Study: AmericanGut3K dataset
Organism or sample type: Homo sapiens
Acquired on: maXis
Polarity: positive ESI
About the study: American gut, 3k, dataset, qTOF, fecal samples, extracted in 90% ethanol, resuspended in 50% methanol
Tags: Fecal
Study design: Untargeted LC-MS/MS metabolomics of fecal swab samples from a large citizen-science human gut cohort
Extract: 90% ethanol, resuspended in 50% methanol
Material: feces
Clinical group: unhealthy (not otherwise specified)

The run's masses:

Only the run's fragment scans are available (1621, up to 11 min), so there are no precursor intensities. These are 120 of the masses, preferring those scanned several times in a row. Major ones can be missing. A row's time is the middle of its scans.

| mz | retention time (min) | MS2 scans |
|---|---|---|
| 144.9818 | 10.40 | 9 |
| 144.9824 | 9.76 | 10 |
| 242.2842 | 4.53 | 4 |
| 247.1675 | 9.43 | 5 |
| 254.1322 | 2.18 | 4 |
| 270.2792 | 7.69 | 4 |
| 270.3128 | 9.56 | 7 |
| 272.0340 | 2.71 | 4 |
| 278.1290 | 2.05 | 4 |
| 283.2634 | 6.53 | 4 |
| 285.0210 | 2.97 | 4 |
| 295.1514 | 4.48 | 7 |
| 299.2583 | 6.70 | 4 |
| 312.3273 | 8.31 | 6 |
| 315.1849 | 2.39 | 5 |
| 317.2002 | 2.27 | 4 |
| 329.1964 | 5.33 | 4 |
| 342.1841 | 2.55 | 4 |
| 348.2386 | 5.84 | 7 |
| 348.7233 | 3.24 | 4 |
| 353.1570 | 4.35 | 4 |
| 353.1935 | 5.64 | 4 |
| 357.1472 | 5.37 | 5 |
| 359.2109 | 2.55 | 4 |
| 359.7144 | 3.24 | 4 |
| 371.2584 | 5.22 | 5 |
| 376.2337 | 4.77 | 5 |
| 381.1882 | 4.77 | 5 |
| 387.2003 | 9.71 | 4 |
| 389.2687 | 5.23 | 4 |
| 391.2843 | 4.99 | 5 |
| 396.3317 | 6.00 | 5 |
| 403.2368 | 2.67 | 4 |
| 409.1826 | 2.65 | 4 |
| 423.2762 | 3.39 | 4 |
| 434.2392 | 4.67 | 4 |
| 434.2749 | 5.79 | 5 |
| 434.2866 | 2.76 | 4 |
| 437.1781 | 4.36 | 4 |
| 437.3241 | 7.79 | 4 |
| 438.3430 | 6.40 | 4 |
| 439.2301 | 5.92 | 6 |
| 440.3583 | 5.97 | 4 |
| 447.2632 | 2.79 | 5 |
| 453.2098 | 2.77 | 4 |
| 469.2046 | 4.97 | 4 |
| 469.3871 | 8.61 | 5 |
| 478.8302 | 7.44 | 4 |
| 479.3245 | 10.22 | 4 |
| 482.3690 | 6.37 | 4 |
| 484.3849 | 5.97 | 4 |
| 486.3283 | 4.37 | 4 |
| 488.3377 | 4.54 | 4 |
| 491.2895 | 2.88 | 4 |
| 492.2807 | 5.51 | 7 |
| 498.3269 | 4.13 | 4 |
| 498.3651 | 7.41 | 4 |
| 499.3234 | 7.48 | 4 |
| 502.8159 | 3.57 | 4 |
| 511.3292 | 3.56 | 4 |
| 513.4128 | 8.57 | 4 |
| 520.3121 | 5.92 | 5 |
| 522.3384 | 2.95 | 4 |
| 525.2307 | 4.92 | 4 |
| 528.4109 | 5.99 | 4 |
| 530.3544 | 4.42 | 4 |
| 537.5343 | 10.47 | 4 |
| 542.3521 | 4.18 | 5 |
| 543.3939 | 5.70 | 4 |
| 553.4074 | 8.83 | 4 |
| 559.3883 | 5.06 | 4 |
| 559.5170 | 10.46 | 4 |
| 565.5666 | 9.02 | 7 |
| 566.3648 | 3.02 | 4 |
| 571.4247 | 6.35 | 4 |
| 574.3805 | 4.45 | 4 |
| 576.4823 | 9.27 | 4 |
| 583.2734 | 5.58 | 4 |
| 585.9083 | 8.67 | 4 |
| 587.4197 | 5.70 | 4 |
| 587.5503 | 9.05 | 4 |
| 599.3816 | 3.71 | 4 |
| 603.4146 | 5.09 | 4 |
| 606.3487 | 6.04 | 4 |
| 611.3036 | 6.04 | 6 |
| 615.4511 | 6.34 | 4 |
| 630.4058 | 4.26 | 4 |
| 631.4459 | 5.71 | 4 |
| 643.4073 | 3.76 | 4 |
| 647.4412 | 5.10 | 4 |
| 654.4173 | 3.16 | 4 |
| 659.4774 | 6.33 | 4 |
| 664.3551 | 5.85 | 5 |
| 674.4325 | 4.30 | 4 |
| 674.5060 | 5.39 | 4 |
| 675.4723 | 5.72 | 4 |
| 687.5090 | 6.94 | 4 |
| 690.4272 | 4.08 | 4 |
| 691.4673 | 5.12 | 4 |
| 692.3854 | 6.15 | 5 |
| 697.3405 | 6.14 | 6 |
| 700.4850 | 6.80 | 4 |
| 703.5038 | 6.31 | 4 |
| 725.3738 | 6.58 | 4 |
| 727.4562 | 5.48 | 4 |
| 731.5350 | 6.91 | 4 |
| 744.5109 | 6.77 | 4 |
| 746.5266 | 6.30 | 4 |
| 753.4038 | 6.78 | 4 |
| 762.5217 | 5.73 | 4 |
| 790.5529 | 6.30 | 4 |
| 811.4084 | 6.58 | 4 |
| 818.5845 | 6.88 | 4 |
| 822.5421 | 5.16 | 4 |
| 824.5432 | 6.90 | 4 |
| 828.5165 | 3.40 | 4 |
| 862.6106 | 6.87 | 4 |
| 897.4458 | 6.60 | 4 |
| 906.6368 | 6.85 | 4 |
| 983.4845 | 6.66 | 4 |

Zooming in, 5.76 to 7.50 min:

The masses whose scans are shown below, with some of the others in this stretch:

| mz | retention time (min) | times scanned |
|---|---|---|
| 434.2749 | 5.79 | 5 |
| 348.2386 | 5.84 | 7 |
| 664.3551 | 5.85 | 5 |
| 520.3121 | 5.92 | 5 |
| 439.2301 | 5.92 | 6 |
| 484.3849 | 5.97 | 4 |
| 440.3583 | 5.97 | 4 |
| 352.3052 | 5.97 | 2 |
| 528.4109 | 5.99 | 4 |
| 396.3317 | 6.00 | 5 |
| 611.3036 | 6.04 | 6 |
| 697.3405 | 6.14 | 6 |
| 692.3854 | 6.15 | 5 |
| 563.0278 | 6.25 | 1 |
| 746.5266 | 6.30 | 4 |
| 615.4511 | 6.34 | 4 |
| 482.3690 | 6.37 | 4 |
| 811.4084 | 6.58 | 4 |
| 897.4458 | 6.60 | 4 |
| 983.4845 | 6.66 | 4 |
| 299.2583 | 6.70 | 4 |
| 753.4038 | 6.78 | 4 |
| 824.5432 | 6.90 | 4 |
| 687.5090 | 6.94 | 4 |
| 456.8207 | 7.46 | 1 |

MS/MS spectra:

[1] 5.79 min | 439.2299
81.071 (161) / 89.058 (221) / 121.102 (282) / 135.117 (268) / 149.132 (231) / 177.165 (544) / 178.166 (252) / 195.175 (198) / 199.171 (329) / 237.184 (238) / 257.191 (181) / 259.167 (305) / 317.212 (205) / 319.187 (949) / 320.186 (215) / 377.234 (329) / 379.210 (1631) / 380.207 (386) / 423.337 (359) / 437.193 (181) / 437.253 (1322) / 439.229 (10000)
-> Best ion formula, uncertain: C21H36NaO8+. This scan alone may not settle the call.

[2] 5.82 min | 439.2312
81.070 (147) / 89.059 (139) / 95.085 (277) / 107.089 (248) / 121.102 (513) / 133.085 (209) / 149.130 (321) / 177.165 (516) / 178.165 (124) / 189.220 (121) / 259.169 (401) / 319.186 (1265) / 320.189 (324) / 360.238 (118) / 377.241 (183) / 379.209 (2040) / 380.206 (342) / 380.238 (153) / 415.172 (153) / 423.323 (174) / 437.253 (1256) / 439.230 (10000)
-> Best ion formula, uncertain: C21H36NaO8+. This scan alone may not settle the call. Confidence 0.87.
Fragment ions:
81.070 C6H9+
89.059 C4H9O2+
95.085 C7H11+
121.102 C9H13+
319.186 C17H28NaO4+
379.209 C19H32NaO6+ (loss of C2H4O2)
439.230 precursor

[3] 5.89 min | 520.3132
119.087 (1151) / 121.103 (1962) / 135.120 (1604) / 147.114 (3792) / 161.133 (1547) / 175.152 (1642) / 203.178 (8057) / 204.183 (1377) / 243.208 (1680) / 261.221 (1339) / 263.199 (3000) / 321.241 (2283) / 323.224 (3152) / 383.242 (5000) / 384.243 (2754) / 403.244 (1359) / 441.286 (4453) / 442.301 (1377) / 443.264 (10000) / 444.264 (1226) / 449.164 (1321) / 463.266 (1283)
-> Best ion formula, uncertain: C25H46NO10+. This scan alone may not settle the call. Confidence 0.81.
Fragment ions:
203.178 C15H23+
261.221 C18H29O+
263.199 C17H27O2+
321.241 C20H33O3+
323.224 C22H29NO+•
383.242 C21H35O6+
441.286 C24H41O7+ (loss of CH5NO3)
443.264 C23H39O8+ (loss of C2H7NO2)

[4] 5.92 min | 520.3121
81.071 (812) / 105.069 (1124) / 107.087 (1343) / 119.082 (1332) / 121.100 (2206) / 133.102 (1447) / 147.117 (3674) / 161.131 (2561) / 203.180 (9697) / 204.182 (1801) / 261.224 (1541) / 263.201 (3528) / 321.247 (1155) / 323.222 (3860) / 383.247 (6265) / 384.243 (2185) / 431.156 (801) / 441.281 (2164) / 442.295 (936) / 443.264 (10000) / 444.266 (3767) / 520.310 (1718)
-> Best ion formula, uncertain: C25H46NO10+. This scan alone may not settle the call. Confidence 0.81.
Fragment ions:
105.069 C8H9+
121.100 C9H13+
147.117 C11H15+
161.131 C12H17+
263.201 C17H27O2+
323.222 C19H31O4+
383.247 C24H33NO3+•
441.281 C24H41O7+ (loss of CH5NO3)
443.264 C23H39O8+ (loss of C2H7NO2)
520.310 precursor

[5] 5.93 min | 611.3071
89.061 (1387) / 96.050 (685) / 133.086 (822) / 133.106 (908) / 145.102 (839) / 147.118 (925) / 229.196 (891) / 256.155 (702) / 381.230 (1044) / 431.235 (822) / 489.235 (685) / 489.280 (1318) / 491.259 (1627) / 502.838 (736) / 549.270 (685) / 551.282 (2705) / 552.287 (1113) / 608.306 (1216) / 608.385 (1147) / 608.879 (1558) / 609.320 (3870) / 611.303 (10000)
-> Best ion formula, uncertain: C29H48NaO12+. This scan alone may not settle the call.

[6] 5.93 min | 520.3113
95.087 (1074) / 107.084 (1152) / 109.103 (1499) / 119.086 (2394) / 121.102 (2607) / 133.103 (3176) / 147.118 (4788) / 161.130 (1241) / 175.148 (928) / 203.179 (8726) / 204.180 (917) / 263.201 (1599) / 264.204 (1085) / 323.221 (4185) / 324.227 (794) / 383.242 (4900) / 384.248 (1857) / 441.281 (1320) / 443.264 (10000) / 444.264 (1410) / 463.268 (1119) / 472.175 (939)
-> Best ion formula, uncertain: C25H46NO10+. This scan alone may not settle the call. Confidence 0.81.
Fragment ions:
107.084 C8H11+
119.086 C9H11+
121.102 C9H13+
175.148 C13H19+
203.179 C15H23+
263.201 C17H27O2+
323.221 C19H31O4+
383.242 C21H35O6+
441.281 C24H41O7+ (loss of CH5NO3)
443.264 C23H39O8+ (loss of C2H7NO2)

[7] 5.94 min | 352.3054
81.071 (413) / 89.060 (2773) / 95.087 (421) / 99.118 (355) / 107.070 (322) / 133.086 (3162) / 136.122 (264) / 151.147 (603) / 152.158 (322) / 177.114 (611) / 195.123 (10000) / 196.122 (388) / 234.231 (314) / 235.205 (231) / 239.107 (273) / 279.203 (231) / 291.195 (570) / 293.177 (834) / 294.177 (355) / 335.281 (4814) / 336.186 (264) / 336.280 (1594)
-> Best ion formula, uncertain: C18H42NO5+. This scan alone may not settle the call. Confidence 0.70.
Ranked candidates for C18H38O5 [M+NH4]+:
2-[2-[2-(2-decoxyethoxy)ethoxy]ethoxy]ethanol, CCCCCCCCCCOCCOCCOCCOCCO, p=27%
none of these, p=73%
Fragment ions:
81.071 C6H9+
195.123 C8H19O5+

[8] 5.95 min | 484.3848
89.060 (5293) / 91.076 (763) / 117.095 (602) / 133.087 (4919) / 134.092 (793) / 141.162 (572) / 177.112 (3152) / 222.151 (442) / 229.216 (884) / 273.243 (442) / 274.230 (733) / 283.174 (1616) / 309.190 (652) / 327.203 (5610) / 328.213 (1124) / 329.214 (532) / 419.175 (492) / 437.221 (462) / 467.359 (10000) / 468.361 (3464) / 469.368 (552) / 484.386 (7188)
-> Best ion formula, uncertain: C24H54NO8+. This scan alone may not settle the call. Confidence 0.69.
Ranked candidates for C24H50O8 [M+NH4]+:
CCCCCCCCCCOCCOCCOCCOCCOCCOCCOCCO, p=24%
none of these, p=76%
Fragment ions:
89.060 C4H9O2+
91.076 C4H11O2+
229.216 C14H29O2+
283.174 C12H27O7+
467.359 C24H51O8+ (loss of NH3)
484.386 precursor

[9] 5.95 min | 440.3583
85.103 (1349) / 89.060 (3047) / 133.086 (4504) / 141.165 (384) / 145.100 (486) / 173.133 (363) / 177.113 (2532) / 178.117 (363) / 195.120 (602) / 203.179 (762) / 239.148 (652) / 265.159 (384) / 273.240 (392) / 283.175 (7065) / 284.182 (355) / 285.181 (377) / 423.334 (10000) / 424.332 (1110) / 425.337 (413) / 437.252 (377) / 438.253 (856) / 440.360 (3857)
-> Composition C22H50NO7+; not identified further. Confidence 0.99. Class: Organooxygen compounds.
Fragment ions:
89.060 C4H9O2+
145.100 C11H13+
203.179 C15H23+
239.148 C10H23O6+
283.175 C12H27O7+
440.360 precursor

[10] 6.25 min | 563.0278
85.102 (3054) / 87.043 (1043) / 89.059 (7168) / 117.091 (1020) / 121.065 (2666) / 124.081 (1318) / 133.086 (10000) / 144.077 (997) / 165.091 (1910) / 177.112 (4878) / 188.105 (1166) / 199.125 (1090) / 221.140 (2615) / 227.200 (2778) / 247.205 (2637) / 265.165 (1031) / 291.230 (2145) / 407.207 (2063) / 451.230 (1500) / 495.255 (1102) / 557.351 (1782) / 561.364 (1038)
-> Fragments with one fitting formula: 121.065 C8H9O+, 89.059 C4H9O2+, 87.043 C4H7O2+, 85.102 C6H13+. Possible markers: 89.059 (polyethylene glycol unit).

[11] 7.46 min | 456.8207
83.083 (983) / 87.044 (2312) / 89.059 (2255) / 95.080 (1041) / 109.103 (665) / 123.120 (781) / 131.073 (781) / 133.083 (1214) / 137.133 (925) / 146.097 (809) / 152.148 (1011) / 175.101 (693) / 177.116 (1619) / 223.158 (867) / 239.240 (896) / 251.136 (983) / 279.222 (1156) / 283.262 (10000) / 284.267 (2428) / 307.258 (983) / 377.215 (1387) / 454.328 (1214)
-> Fragments with one fitting formula: 146.097 C10H12N+, 137.133 C10H17+, 89.059 C4H9O2+, 87.044 C4H7O2+. Possible markers: 89.059 (polyethylene glycol unit).

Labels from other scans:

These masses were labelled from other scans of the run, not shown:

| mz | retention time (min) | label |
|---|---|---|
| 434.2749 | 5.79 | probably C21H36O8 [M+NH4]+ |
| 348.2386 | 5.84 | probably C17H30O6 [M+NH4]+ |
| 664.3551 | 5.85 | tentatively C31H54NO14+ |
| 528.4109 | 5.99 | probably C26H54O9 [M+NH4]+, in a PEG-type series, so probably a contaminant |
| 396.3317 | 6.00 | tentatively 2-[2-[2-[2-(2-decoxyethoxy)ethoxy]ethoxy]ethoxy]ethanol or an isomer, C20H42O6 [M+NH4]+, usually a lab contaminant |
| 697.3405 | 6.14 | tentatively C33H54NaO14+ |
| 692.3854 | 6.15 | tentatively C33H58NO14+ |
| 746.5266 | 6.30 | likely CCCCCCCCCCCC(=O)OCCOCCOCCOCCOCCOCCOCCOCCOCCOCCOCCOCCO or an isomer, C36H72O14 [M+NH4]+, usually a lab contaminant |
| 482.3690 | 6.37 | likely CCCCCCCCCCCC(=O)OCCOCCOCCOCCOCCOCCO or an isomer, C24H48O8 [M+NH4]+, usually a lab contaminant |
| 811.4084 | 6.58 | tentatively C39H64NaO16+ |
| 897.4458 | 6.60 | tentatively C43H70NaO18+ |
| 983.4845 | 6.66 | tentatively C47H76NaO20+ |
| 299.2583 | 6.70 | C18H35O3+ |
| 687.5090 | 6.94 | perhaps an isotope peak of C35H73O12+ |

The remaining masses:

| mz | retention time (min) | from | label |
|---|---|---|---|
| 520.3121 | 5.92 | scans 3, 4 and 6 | tentatively C25H46NO10+ |
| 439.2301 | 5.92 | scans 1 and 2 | tentatively C21H36NaO8+ |
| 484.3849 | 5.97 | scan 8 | tentatively C24H54NO8+, in a PEG-type series, so probably a contaminant |
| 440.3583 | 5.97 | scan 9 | C22H50NO7+, in a PEG-type series, so probably a contaminant |
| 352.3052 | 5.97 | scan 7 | tentatively C18H42NO5+, in a PEG-type series, so probably a contaminant |
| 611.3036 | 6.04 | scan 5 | tentatively C29H48NaO12+ |
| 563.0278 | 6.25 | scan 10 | unknown |
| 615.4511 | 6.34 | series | probably a PEG-type polymer or detergent, one of a series with steps of C2H4O |
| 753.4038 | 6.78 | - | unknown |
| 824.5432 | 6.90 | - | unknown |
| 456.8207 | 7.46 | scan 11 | unknown |